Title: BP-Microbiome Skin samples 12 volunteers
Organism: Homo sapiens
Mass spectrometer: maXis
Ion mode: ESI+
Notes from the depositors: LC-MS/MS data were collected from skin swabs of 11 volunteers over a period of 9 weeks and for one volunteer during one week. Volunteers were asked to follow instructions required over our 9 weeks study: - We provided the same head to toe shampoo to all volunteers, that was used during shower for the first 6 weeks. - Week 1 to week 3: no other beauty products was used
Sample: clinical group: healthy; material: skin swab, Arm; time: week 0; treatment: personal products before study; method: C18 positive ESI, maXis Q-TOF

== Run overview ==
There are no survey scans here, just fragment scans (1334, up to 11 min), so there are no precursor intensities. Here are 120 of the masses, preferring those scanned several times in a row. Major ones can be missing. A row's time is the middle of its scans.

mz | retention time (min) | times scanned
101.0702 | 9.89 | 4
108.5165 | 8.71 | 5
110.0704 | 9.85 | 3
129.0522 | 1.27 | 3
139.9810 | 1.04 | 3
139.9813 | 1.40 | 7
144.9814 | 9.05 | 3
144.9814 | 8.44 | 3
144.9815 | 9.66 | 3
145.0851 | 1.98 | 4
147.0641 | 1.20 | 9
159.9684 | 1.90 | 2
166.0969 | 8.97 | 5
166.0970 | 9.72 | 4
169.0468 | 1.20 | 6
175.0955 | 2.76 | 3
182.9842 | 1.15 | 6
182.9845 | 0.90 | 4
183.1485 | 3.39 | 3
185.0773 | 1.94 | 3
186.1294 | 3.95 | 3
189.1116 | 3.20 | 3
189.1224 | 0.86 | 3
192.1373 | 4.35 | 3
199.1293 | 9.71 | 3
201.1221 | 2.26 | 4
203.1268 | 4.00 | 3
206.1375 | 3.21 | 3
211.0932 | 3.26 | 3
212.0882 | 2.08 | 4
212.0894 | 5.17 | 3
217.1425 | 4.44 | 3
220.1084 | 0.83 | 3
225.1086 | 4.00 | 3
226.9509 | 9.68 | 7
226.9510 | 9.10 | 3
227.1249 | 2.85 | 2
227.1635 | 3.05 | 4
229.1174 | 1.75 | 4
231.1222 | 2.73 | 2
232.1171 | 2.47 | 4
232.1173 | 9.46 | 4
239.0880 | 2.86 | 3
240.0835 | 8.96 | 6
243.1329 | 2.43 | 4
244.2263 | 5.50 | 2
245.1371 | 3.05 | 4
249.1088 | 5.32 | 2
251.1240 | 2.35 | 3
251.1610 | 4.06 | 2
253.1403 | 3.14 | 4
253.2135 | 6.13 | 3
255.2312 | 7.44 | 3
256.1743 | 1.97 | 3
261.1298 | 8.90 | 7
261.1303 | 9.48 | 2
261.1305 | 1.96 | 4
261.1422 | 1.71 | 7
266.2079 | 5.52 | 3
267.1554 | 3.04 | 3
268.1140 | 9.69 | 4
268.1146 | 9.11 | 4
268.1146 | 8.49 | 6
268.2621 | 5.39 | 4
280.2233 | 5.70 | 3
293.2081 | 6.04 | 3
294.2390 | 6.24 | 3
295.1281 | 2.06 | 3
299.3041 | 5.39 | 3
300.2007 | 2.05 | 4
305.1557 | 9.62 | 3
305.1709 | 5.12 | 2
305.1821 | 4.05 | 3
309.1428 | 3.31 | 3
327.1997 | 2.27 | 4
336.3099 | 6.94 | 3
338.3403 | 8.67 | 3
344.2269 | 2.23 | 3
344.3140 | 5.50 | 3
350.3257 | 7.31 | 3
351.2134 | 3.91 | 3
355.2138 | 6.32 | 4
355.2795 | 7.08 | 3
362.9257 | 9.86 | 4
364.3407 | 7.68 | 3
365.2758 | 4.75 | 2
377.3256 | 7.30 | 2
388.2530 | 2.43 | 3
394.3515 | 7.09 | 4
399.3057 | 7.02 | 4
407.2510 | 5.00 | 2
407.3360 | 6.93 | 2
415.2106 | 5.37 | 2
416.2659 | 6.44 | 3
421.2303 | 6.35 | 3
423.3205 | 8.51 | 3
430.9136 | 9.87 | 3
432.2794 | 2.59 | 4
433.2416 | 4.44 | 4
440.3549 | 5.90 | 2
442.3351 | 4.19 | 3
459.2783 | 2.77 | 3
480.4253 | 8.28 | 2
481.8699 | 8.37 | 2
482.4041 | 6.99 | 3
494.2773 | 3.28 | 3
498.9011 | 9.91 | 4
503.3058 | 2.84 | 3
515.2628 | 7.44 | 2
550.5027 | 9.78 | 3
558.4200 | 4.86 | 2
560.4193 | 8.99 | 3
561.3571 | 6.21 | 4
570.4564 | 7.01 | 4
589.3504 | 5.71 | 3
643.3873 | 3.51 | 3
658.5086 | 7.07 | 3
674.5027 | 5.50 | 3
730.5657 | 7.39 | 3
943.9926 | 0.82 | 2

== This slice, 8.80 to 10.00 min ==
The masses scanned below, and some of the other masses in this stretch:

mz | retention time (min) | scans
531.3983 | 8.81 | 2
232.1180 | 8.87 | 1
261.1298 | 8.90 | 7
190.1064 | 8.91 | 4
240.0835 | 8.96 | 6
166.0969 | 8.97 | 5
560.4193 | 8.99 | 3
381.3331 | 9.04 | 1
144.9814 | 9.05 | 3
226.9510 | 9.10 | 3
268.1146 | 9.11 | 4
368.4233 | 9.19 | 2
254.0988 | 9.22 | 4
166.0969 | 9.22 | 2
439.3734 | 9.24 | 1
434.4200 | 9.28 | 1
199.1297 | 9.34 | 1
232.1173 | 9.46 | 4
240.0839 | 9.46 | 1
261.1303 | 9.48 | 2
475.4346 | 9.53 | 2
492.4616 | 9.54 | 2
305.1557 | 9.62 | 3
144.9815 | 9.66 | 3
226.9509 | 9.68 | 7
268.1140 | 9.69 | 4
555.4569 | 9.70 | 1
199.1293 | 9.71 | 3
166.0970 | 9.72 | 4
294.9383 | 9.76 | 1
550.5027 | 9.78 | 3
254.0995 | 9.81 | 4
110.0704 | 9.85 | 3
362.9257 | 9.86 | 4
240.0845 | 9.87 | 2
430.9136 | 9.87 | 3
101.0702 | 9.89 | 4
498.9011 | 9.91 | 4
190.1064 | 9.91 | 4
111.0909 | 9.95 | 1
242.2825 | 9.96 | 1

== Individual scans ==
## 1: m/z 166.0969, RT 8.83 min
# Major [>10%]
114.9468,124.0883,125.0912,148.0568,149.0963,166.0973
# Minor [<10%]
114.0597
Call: The ion is C8H12N3O+. A better scan would help confirm this.

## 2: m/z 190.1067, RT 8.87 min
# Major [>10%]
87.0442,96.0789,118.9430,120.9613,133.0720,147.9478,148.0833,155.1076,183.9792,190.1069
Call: The ion is C8H16NO4+. A better scan would help confirm this.

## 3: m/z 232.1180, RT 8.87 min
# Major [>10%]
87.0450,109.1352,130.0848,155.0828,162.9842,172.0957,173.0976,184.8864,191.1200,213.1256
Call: Tentative composition C10H18NO5+.

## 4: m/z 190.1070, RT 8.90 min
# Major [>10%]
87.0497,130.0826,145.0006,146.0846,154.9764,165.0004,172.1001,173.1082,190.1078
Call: The ion is C8H16NO4+. A better scan would help confirm this.

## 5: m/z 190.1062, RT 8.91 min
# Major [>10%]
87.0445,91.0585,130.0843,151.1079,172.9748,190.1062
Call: The ion is C8H16NO4+. A better scan would help confirm this.

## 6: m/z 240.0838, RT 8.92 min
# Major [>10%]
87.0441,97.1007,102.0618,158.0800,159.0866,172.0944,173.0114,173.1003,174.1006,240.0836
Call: Small ions: 87.0441 C4H7O2+.

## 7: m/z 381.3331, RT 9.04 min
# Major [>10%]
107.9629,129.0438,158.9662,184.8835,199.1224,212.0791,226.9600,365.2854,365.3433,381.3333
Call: Tentative composition C22H46NaO3+. This ion alone may not settle the call. Some main peaks are unassigned, so the spectrum may be mixed.

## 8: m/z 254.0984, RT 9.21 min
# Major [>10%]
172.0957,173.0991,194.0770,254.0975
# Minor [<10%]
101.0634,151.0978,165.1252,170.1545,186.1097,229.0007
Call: [M+Na]+ of C10H17NO5; best candidate, uncertain: 2-[acetyl(2-acetyloxyethyl)amino]ethyl acetate, CC(=O)OCCN(CCOC(C)=O)C(C)=O. Estimated probability 0.52. Likely class: Carboxylic acids and derivatives. A better scan would help confirm this.
Possible structures for C10H17NO5 [M+Na]+ (probability): 2-[acetyl(2-acetyloxyethyl)amino]ethyl acetate, CC(=O)OCCN(CCOC(C)=O)C(C)=O (0.52) | none of these (0.48)
Peak formulas, by exact mass: 151.0978: C6H15O4+ | 194.0770: C8H13NNaO3+ | 254.0975: C10H17NNaO5+ precursor

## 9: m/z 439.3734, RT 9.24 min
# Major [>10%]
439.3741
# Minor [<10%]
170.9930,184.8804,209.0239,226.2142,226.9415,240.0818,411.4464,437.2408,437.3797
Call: Tentative composition C25H52NaO4+. This ion alone may not settle the call.

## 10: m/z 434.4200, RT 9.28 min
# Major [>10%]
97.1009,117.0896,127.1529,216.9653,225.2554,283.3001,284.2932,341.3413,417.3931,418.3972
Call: The ion is C25H56NO4+. A better scan would help confirm this. Some main peaks are unassigned, so the spectrum may be mixed.

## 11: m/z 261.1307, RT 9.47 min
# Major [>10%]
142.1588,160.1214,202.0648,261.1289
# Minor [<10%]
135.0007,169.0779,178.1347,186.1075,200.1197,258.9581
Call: No annotation.

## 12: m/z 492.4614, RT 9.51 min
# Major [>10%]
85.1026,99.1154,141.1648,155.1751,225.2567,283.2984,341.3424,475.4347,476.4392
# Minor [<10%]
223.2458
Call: Mass differences fit NH3 to 475.4347. Small ions: 141.1648 C10H21+, 99.1154 C7H15+.

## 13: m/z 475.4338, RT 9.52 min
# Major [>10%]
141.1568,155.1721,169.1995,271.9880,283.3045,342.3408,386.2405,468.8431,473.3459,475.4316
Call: Unknown.

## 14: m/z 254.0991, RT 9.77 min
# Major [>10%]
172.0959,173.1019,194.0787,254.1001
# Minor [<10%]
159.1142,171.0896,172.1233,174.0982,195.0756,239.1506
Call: Likely formula C10H17NO5 ([M+Na]+, ion C10H17NNaO5+). Estimated probability 0.82. Likely class: Carboxylic acids and derivatives. A better scan would help confirm this.
Possible structures for C10H17NO5 [M+Na]+ (probability): 2-[acetyl(2-acetyloxyethyl)amino]ethyl acetate, CC(=O)OCCN(CCOC(C)=O)C(C)=O (0.47) | none of these (0.53)
Peak formulas, by exact mass: 172.0959: C8H14NO3+ | 194.0787: C8H13NNaO3+ | 254.1001: C10H17NNaO5+ precursor

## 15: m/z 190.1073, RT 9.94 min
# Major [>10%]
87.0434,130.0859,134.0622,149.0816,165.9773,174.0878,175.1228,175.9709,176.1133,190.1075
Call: Tentative composition C8H16NO4+.

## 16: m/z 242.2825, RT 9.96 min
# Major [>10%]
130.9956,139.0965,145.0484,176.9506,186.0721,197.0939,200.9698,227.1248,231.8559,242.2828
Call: The ion is C16H36N+. A better scan would help confirm this.

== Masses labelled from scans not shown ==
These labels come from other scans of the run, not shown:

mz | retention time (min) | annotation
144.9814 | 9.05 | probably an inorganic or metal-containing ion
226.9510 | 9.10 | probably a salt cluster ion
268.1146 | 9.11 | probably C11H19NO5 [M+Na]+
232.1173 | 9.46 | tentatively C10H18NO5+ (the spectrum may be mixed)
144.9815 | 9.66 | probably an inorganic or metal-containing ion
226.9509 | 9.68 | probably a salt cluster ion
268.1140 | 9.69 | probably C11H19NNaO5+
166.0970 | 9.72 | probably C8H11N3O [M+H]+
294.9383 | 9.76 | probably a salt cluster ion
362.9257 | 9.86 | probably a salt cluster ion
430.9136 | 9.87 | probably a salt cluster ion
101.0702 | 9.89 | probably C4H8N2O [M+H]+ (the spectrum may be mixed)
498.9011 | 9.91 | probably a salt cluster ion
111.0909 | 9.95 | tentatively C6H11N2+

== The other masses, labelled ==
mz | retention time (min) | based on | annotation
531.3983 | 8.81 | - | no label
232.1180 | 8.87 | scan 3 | tentatively C10H18NO5+
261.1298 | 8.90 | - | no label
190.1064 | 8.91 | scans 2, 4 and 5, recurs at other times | probably C8H16NO4+ (perhaps background, or a peak's tail)
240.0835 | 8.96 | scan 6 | no label
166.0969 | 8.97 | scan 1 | probably C8H12N3O+
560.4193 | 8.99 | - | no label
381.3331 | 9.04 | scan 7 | tentatively C22H46NaO3+ (the spectrum may be mixed)
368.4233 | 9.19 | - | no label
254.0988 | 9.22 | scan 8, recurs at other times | tentatively 2-[acetyl(2-acetyloxyethyl)amino]ethyl acetate, C10H17NO5 [M+Na]+, usually a lab contaminant (perhaps background, or a peak's tail)
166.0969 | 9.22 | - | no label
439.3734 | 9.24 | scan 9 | tentatively C25H52NaO4+
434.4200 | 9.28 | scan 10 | probably C25H56NO4+ (the spectrum may be mixed)
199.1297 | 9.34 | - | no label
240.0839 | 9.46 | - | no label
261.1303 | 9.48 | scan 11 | no label
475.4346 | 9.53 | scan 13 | no label
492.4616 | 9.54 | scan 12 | no label
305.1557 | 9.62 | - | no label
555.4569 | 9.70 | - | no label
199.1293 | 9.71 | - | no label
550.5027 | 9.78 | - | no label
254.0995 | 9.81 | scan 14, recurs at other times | probably C10H17NO5 [M+Na]+ (perhaps background, or a peak's tail)
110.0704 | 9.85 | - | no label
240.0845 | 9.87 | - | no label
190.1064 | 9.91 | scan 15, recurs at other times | tentatively C8H16NO4+ (perhaps background, or a peak's tail)
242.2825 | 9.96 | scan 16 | probably C16H36N+